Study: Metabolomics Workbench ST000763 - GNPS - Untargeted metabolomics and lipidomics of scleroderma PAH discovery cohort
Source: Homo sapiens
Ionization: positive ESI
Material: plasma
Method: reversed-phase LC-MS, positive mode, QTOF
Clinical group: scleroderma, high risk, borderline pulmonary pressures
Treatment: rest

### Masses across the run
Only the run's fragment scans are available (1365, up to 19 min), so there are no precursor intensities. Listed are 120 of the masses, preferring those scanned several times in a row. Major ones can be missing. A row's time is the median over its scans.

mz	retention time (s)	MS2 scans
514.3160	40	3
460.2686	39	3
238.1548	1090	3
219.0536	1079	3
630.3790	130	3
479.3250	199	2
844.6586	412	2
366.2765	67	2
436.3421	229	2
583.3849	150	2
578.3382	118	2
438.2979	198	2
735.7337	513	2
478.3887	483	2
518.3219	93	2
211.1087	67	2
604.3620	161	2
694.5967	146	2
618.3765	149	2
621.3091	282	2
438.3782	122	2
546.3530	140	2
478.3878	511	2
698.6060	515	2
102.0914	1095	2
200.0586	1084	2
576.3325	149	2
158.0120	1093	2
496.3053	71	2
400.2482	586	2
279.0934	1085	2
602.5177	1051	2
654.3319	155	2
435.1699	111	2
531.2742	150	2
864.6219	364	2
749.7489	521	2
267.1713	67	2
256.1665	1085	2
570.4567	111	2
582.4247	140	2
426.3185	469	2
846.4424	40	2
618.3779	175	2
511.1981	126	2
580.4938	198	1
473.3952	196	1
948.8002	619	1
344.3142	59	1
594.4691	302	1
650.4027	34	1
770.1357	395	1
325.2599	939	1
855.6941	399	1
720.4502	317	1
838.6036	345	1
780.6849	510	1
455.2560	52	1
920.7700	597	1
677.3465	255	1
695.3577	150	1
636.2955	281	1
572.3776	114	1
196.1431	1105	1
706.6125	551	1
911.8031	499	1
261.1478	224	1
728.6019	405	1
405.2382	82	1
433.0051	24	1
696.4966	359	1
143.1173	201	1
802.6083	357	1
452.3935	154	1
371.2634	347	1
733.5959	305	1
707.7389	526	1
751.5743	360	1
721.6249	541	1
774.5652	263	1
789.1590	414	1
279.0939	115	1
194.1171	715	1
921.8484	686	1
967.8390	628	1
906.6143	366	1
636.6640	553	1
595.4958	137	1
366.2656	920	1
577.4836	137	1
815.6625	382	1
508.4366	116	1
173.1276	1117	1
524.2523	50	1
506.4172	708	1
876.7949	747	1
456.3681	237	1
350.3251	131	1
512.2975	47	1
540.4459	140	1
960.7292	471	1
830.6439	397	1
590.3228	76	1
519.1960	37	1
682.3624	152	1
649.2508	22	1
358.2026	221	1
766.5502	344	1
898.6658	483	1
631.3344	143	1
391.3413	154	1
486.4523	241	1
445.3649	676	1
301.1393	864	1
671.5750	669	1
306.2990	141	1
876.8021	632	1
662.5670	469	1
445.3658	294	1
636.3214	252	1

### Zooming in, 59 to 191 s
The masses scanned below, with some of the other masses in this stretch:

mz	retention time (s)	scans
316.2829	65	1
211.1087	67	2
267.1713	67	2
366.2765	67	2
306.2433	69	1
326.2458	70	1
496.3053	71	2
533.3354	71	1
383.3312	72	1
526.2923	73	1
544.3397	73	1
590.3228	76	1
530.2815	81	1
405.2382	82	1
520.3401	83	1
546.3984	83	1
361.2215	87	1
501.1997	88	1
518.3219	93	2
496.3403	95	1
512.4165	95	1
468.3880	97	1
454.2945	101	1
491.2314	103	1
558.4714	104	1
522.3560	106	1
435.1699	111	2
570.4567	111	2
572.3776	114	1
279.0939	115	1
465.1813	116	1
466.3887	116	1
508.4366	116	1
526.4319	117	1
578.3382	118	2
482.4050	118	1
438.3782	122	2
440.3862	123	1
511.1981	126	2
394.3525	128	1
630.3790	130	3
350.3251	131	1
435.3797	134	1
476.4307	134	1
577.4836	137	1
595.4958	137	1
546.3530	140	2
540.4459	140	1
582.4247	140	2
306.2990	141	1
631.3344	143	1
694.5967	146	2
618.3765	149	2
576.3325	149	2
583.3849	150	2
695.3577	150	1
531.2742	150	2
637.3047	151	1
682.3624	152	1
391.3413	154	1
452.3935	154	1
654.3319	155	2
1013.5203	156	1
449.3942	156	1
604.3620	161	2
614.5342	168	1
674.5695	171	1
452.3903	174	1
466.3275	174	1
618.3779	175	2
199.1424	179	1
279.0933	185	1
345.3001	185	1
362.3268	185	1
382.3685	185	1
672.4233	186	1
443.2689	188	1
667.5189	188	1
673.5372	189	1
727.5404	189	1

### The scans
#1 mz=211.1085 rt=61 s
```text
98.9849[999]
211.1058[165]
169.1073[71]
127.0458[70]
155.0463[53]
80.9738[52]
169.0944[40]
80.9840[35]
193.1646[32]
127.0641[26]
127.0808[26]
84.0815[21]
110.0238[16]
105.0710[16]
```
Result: C8H20O4P+; most likely C8H19O4P as [M+H]+. No structure assigned. Class: Organic phosphoric acids and derivatives. This scan alone may not settle the call.
Chance of each structure for C8H19O4P [M+H]+: Di-n-butyl phosphate, CCCCOP(=O)(O)OCCCC (0.35); butyl 2-methylpropyl hydrogen phosphate, CCCCOP(=O)(O)OCC(C)C (0.04); Octyl dihydrogen phosphate, CCCCCCCCOP(=O)(O)O (0.03); not listed (0.58)
Assigned peaks: 155.0463: C4H12O4P+ (loss of C4H8); 98.9849: H4O4P+ (loss of C8H16); 80.9738: H2O3P+ (loss of C8H18O)

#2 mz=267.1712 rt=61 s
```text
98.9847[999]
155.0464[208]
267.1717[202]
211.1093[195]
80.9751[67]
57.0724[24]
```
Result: [M+H]+ of C12H27O4P: Tributyl phosphate, CCCCOP(=O)(OCCCC)OCCCC. Class: Organic phosphoric acids and derivatives.
Chance of each structure for C12H27O4P [M+H]+: Tributyl phosphate, CCCCOP(=O)(OCCCC)OCCCC (0.92); not listed (0.08)
Assigned peaks: 267.1717: C12H28O4P+ precursor; 211.1093: C8H20O4P+ (loss of C4H8); 155.0464: C4H12O4P+ (loss of C8H16); 98.9847: H4O4P+ (loss of C12H24)

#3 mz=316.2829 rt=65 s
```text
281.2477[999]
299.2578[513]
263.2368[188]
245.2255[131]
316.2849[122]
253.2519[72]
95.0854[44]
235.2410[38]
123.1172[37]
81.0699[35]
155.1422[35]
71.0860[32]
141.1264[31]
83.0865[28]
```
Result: C18H38NO3+; most likely C18H34O3 as [M+NH4]+. No structure assigned. Class: Fatty Acyls.
Chance of each structure for C18H34O3 [M+NH4]+: 10-Oxooctadecanoic acid, CCCCCCCCC(=O)CCCCCCCCC(=O)O (0.19); FA 18:1+1O, CCCCCCCCC1OC1CCCCCCCC(=O)O (0.13); 9-Oxooctadecanoic acid, CCCCCCCCCC(=O)CCCCCCCC(=O)O (0.10); 8-oxo-octadecanoic acid, CCCCCCCCCCC(=O)CCCCCCC(=O)O (0.03); 12-Oxooctadecanoic acid, CCCCCCC(=O)CCCCCCCCCCC(=O)O (0.03); not listed (0.52)
Assigned peaks: 316.2849: C18H38NO3+ precursor; 299.2578: C18H35O3+ (loss of NH3); 281.2477: C18H33O2+ (loss of H2O + NH3); 263.2368: C18H31O+ (loss of 2 H2O + NH3); 253.2519: C17H33O+ (loss of CH5NO2); 245.2255: C18H29+; 95.0854: C7H11+

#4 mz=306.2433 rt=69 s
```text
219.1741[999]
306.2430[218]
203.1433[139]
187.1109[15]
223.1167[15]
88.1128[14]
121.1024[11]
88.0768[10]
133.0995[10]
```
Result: Composition C19H32NO2+; not identified further. Class: Benzene and substituted derivatives.
Assigned peaks: 306.2430: C19H32NO2+ precursor; 219.1741: C15H23O+ (loss of C4H9NO); 203.1433: C14H19O+ (loss of C5H13NO)

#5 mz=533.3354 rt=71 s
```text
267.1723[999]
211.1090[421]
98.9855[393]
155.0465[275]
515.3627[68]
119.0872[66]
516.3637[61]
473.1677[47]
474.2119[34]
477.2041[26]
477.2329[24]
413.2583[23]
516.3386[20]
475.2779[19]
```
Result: Comes out with scan 2, and together they fit one molecule, C12H27O4P, as [M+H]+ there and [2M+H]+ here. That would make the ion C24H55O8P2+.
Assigned peaks: 267.1723: C12H28O4P+; 211.1090: C8H20O4P+; 155.0465: C4H12O4P+

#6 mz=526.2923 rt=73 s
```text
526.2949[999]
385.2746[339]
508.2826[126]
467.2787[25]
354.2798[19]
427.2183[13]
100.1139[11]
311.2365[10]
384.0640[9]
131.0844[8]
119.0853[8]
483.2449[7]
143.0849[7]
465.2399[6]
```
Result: Fragments are those of a lysophosphatidylethanolamine. Mass fits LPE 22:6, C27H44NO7P, as [M+H]+.
Assigned peaks: 526.2949: C27H45NO7P+ precursor; 508.2826: C27H43NO6P+ (loss of H2O); 385.2746: C25H37O3+ (loss of C2H8NO4P); 354.2798: C24H36NO+ (loss of C3H9O6P)

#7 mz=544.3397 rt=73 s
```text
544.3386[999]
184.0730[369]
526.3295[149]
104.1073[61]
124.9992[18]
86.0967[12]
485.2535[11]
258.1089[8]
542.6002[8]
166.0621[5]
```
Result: Fragments are those of a lysophosphatidylcholine. Mass fits LPC 20:4, C28H50NO7P, as [M+H]+.
Assigned peaks: 544.3386: C28H51NO7P+ precursor; 526.3295: C28H49NO6P+ (loss of H2O); 184.0730: C5H15NO4P+; 124.9992: C2H6O4P+; 104.1073: C5H14NO+

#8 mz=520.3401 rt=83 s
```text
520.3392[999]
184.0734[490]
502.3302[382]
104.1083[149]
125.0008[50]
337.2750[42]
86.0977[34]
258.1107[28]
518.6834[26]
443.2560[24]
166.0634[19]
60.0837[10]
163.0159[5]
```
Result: Level 3: LPC 18:2 | C26H50NO7P | [M+H]+.
Assigned peaks: 520.3392: C26H51NO7P+ precursor; 502.3302: C26H49NO6P+ (loss of H2O); 443.2560: C23H40O6P+; 337.2750: C21H37O3+ (loss of C5H14NO4P); 184.0734: C5H15NO4P+; 125.0008: C2H6O4P+

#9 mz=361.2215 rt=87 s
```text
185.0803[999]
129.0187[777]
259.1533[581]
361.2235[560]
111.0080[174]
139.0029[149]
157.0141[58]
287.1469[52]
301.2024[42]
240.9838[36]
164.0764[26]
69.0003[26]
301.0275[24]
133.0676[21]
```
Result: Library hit: Tributyl citrate; C18H32O7; [M+H]+; CCCCOC(=O)CC(O)(CC(=O)OCCCC)C(=O)OCCCC. Compound class: Carboxylic acids and derivatives.
Assigned peaks: 361.2235: C18H33O7+ precursor; 259.1533: C13H23O5+ (loss of C5H10O2); 185.0803: C9H13O4+ (loss of C9H20O3); 157.0141: C6H5O5+; 129.0187: C5H5O4+; 111.0080: C5H3O3+

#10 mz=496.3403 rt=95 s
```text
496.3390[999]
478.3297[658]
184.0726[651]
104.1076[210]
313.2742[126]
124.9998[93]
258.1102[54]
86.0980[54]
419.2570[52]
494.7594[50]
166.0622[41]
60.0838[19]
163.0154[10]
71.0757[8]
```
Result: LPC 16:0, C24H50NO7P, [M+H]+; lysophosphatidylcholine by its class-specific fragments.
Assigned peaks: 496.3390: C24H51NO7P+ precursor; 478.3297: C24H49NO6P+ (loss of H2O); 419.2570: C21H40O6P+; 313.2742: C19H37O3+ (loss of C5H14NO4P); 258.1102: C8H21NO6P+; 184.0726: C5H15NO4P+; 166.0622: C5H13NO3P+; 124.9998: C2H6O4P+; 104.1076: C5H14NO+

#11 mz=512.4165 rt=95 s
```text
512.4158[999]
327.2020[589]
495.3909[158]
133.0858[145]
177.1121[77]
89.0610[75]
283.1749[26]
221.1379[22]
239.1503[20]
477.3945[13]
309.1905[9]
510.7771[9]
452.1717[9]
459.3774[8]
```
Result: C26H58NO8+; most likely C26H54O8 as [M+NH4]+. No structure assigned. Class: Organooxygen compounds.
Chance of each structure for C26H54O8 [M+NH4]+: Dodecylheptaglycol, CCCCCCCCCCCCOCCOCCOCCOCCOCCOCCOCCO (0.18); CCCCCCCCCCC(C)OCCOCCOCCOCCOCCOCCOCCO (in silico) (0.07); CCCCCCCC(CCCC)OCCOCCOCCOCCOCCOCCOCCO (0.06); not listed (0.69)
Assigned peaks: 512.4158: C26H58NO8+ precursor; 495.3909: C26H55O8+ (loss of NH3); 327.2020: C14H31O8+ (loss of C12H27N); 283.1749: C12H27O7+; 177.1121: C8H17O4+; 133.0858: C6H13O3+

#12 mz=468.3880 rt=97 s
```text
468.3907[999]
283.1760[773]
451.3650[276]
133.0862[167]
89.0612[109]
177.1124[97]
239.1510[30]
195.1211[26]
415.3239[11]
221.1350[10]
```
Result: C24H54NO7+; most likely C24H50O7 as [M+NH4]+. No structure assigned. Class: Organooxygen compounds.
Chance of each structure for C24H50O7 [M+NH4]+: Hexaethylene glycol monododecyl ether, CCCCCCCCCCCCOCCOCCOCCOCCOCCOCCO (0.45); CCCCCCCCCCC(C)OCCOCCOCCOCCOCCOCCO (in silico) (0.04); CCCCCCCC(CCCC)OCCOCCOCCOCCOCCOCCO (0.03); not listed (0.48)
Assigned peaks: 468.3907: C24H54NO7+ precursor; 451.3650: C24H51O7+ (loss of NH3); 283.1760: C12H27O7+ (loss of C12H27N)

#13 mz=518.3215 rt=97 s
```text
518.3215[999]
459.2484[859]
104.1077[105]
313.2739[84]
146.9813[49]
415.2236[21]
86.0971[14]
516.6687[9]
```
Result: Comes out with scan 10, and the two masses fit one molecule, C24H50NO7P, as [M+H]+ there and [M+Na]+ here. [M+Na]+ of LPC 16:0, C24H50NO7P; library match, given at the level the spectrum supports. (lysophosphatidylcholine).
Assigned peaks: 518.3215: C24H50NNaO7P+ precursor; 459.2484: C21H41NaO7P+ (loss of C3H9N); 313.2739: C19H37O3+; 146.9813: C2H5NaO4P+; 104.1077: C5H14NO+; 86.0971: C5H12N+

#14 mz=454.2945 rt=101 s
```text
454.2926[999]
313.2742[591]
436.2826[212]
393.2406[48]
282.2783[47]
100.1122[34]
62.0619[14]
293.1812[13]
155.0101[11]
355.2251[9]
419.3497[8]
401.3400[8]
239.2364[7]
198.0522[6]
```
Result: lysophosphatidylethanolamine; LPE 16:0; C21H44NO7P; [M+H]+.
Assigned peaks: 454.2926: C21H45NO7P+ precursor; 436.2826: C21H43NO6P+ (loss of H2O); 393.2406: C19H38O6P+ (loss of C2H7NO); 313.2742: C19H37O3+ (loss of C2H8NO4P); 282.2783: C18H36NO+ (loss of C3H9O6P); 100.1122: C6H14N+

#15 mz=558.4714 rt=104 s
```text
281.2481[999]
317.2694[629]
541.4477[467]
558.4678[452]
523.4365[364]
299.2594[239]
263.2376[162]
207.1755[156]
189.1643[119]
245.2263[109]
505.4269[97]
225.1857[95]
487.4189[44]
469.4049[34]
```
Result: Tentative composition C32H64NO6+.
Assigned peaks: 558.4678: C32H64NO6+ precursor; 541.4477: C32H61O6+ (loss of NH3); 523.4365: C32H59O5+ (loss of H2O + NH3); 505.4269: C32H57O4+ (loss of 2 H2O + NH3); 317.2694: C18H37O4+; 299.2594: C18H35O3+; 281.2481: C18H33O2+; 263.2376: C18H31O+; 245.2263: C18H29+; 225.1857: C14H25O2+; 207.1755: C14H23O+; 189.1643: C14H21+

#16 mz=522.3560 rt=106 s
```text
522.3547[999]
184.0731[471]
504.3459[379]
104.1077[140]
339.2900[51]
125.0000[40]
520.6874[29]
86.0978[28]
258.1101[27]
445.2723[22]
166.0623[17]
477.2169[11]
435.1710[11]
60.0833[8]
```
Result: lysophosphatidylcholine; LPC 18:1; C26H52NO7P; [M+H]+.
Assigned peaks: 522.3547: C26H53NO7P+ precursor; 504.3459: C26H51NO6P+ (loss of H2O); 445.2723: C23H42O6P+; 339.2900: C21H39O3+ (loss of C5H14NO4P); 258.1101: C8H21NO6P+; 184.0731: C5H15NO4P+; 125.0000: C2H6O4P+; 104.1077: C5H14NO+

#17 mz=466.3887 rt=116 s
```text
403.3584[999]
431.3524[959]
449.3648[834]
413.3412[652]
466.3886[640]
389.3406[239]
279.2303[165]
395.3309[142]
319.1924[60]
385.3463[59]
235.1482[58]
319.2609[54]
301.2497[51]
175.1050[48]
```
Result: Composition C28H52NO4+; not identified further.
Assigned peaks: 466.3886: C28H52NO4+ precursor; 449.3648: C28H49O4+ (loss of NH3); 431.3524: C28H47O3+ (loss of H2O + NH3); 413.3412: C28H45O2+ (loss of 2 H2O + NH3); 403.3584: C27H47O2+ (loss of CH5NO2); 395.3309: C28H43O+; 389.3406: C26H45O2+ (loss of C2H7NO2); 385.3463: C27H45O+; 279.2303: C18H31O2+ (loss of C10H21NO2); 235.1482: C18H19+

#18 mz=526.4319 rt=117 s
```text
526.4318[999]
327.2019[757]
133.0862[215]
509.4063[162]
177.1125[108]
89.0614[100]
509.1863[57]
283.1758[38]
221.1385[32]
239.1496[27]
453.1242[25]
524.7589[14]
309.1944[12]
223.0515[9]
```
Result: C27H60NO8+; most likely C27H56O8 as [M+NH4]+. No structure assigned. Class: Organooxygen compounds.
Assigned peaks: 526.4318: C27H60NO8+ precursor; 509.4063: C27H57O8+ (loss of NH3); 327.2019: C14H31O8+ (loss of C13H29N); 283.1758: C12H27O7+

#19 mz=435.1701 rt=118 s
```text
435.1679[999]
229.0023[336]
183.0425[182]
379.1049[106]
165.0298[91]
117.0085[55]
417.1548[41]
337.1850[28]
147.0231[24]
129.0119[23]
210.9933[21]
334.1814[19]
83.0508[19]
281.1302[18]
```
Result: C19H33O7P2+; most likely C19H32O7P2 as [M+H]+. No structure assigned. Class: Benzene and substituted derivatives.
Chance of each structure for C19H32O7P2 [M+H]+: CC(C)(C)c1ccc(OP2OCC(CO)(COP(O)O)CO2)c(C(C)(C)C)c1 (in silico) (0.20); not listed (0.80)
Assigned peaks: 435.1679: C19H33O7P2+ precursor; 379.1049: C15H25O7P2+ (loss of C4H8); 281.1302: C15H22O3P+ (loss of C4H11O4P); 229.0023: C5H11O6P2+

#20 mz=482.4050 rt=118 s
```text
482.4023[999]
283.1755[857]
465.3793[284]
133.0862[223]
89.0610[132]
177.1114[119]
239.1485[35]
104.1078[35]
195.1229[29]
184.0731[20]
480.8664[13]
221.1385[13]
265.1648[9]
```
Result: C25H56NO7+; most likely C25H52O7 as [M+NH4]+. No structure assigned. Class: Organooxygen compounds.
Chance of each structure for C25H52O7 [M+NH4]+: CCCCCCCCCCCCCOCCOCCOCCOCCOCCOCCO (0.22); CCCCCCCCCCCC(C)OCCOCCOCCOCCOCCOCCO (in silico) (0.10); not listed (0.68)
Assigned peaks: 482.4023: C25H56NO7+ precursor; 465.3793: C25H53O7+ (loss of NH3); 283.1755: C12H27O7+ (loss of C13H29N); 239.1485: C10H23O6+

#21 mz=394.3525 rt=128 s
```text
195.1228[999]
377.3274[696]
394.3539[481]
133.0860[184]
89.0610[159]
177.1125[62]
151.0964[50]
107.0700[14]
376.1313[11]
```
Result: C21H48NO5+; most likely C21H44O5 as [M+NH4]+. No structure assigned. Class: Organooxygen compounds.
Chance of each structure for C21H44O5 [M+NH4]+: 2-[2-[2-(2-tridecoxyethoxy)ethoxy]ethoxy]ethanol, CCCCCCCCCCCCCOCCOCCOCCOCCO (0.26); 2-[2-[2-[2-(11-methyldodecoxy)ethoxy]ethoxy]ethoxy]ethanol, CC(C)CCCCCCCCCCOCCOCCOCCOCCO (0.03); not listed (0.71)
Assigned peaks: 394.3539: C21H48NO5+ precursor; 377.3274: C21H45O5+ (loss of NH3); 195.1228: C8H19O5+ (loss of C13H29N); 151.0964: C6H15O4+

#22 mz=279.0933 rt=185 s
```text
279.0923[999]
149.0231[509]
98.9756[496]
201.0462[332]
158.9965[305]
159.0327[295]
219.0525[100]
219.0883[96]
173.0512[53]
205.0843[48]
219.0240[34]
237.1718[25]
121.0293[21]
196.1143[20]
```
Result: Composition C18H16OP+; not identified further. Some main peaks are unassigned, so the spectrum may be mixed.

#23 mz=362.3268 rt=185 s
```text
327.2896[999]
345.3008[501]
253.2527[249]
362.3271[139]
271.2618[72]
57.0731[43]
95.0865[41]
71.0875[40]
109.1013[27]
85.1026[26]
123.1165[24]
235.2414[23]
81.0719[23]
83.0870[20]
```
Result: Probably MG 17:0, C20H40O4, as [M+NH4]+.
Assigned peaks: 362.3271: C20H44NO4+ precursor; 345.3008: C20H41O4+ (loss of NH3); 327.2896: C20H39O3+ (loss of H2O + NH3); 271.2618: C17H35O2+ (loss of C3H9NO2); 253.2527: C17H33O+; 95.0865: C7H11+

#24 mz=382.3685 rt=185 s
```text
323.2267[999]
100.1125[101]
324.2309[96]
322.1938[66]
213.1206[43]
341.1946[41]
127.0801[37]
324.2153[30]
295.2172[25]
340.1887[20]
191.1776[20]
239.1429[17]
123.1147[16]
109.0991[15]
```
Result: Tentative composition C24H48NO2+.

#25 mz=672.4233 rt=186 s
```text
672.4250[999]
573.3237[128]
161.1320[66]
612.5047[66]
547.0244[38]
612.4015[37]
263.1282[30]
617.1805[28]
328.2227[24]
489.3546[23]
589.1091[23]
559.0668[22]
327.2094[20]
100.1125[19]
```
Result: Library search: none. Formula: undetermined. Mass differences fit C2H4O2 to 612.4015. Fragments with one fitting formula: 161.1320 C12H17+, 100.1125 C6H14N+.

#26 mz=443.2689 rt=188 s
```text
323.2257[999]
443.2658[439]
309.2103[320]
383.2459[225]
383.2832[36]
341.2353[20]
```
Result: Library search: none. Candidate ion formulas, none certain: C21H39N4O4S+, score 0.13. Mass differences fit C2H4O2 to 383.2459.

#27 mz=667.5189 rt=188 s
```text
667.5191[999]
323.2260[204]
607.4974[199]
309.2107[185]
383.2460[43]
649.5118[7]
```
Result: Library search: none. Candidate ion formulas, none certain: C36H77O6P2+, score 0.54; C45H67N2O2+, score 0.11. If right, neutral C36H76O6P2, [M+H]+. Assuming C36H77O6P2+: fragment formulas: 607.4974 C34H73O4P2+, 383.2460 C18H41O4P2+. Mass differences fit C2H4O2 to 607.4974.

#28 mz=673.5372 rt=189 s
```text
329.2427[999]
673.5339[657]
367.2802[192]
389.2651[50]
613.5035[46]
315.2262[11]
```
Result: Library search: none. Candidate ion formulas, none certain: C37H73N2O8+, score 0.14.

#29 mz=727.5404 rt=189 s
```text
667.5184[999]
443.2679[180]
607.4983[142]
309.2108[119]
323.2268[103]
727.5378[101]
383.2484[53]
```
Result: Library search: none. Candidate ion formulas, none certain: C38H81O8P2+, score 0.24. Mass differences fit C2H4O2 to 667.5184.

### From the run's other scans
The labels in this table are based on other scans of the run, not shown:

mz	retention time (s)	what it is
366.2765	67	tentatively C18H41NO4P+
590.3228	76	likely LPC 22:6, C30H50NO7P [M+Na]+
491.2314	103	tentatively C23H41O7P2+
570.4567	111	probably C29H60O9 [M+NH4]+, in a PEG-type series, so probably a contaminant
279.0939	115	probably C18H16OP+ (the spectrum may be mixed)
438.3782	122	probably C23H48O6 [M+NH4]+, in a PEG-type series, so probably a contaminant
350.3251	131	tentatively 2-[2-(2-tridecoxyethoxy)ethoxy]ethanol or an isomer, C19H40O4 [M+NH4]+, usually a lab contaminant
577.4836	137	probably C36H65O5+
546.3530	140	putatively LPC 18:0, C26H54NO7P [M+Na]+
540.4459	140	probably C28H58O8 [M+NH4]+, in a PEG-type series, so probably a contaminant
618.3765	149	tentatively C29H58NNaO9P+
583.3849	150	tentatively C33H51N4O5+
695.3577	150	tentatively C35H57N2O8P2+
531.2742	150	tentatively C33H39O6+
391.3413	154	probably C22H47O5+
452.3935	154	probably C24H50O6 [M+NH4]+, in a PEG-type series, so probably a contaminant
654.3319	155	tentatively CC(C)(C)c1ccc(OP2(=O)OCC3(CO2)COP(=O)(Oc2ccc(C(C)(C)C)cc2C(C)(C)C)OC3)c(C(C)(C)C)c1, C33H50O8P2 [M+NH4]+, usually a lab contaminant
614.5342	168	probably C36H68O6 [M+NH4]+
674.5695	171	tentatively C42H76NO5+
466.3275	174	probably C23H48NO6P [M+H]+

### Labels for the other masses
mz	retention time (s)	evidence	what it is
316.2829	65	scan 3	probably C18H34O3 [M+NH4]+
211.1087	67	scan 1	probably C8H19O4P [M+H]+
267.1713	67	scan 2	Tributyl phosphate, C12H27O4P [M+H]+, usually a lab contaminant
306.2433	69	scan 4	C19H32NO2+
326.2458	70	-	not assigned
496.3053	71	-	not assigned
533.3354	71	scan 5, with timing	probably [2M+H]+ of the molecule that gives 267.1713 (Tributyl phosphate), usually a lab contaminant
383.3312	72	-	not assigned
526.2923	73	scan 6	LPE 22:6, C27H44NO7P [M+H]+
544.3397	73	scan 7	LPC 20:4, C28H50NO7P [M+H]+
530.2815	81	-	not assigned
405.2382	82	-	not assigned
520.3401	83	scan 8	LPC 18:2, C26H50NO7P [M+H]+
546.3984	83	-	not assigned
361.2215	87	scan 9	putatively Tributyl citrate, C18H32O7 [M+H]+, usually a lab contaminant
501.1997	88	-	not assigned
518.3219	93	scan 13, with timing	probably [M+Na]+ of the molecule that gives 496.3403 (LPC 16:0)
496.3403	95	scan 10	LPC 16:0, C24H50NO7P [M+H]+
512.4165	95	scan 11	probably C26H54O8 [M+NH4]+, in a PEG-type series, so probably a contaminant
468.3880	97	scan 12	probably C24H50O7 [M+NH4]+, in a PEG-type series, so probably a contaminant
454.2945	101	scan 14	LPE 16:0, C21H44NO7P [M+H]+
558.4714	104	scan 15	tentatively C32H64NO6+
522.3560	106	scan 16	LPC 18:1, C26H52NO7P [M+H]+
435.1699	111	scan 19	probably C19H32O7P2 [M+H]+
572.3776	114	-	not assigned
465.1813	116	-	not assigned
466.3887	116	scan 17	C28H52NO4+
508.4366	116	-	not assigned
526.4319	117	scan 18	probably C27H56O8 [M+NH4]+, in a PEG-type series, so probably a contaminant
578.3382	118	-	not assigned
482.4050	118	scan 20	probably C25H52O7 [M+NH4]+, in a PEG-type series, so probably a contaminant
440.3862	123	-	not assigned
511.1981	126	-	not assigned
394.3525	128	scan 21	probably C21H44O5 [M+NH4]+, in a PEG-type series, so probably a contaminant
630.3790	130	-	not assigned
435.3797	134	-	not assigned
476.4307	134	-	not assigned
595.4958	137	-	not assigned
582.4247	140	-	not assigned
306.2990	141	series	probably a PEG-type polymer or detergent, one of a series 44.026 Da apart in neutral mass
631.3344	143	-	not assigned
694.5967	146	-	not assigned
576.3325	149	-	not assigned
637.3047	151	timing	probably [M+H]+ of the molecule that gives 654.3319 (C33H50O8P2), usually a lab contaminant
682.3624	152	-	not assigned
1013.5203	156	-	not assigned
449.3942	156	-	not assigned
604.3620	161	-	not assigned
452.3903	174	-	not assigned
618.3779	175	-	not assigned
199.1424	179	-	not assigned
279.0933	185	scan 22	probably C18H16OP+ (the spectrum may be mixed)
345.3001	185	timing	probably [M+H]+ of the molecule that gives 362.3268 (likely MG 17:0)
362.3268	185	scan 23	likely MG 17:0, C20H40O4 [M+NH4]+
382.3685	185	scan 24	tentatively C24H48NO2+
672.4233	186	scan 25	not assigned
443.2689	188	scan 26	not assigned
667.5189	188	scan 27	not assigned
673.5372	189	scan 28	not assigned
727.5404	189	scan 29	not assigned

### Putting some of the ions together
- At 67 s, 2 masses probably come from one molecule, Tributyl phosphate (C12H27O4P), usually a lab contaminant: 267.1713 [M+H]+ and 533.3354 [2M+H]+.
- At 95 s, 2 masses probably come from one molecule, LPC 16:0 (C24H50NO7P): 496.3403 [M+H]+ and 518.3219 [M+Na]+.
- At 155 s, 2 masses probably come from one molecule, tentatively CC(C)(C)c1ccc(OP2(=O)OCC3(CO2)COP(=O)(Oc2ccc(C(C)(C)C)cc2C(C)(C)C)OC3)c(C(C)(C)C)c1 (C33H50O8P2), usually a lab contaminant: 654.3319 [M+NH4]+ and 637.3047 [M+H]+.
- At 185 s, 2 masses probably come from one molecule, likely MG 17:0 (C20H40O4): 362.3268 [M+NH4]+ and 345.3001 [M+H]+.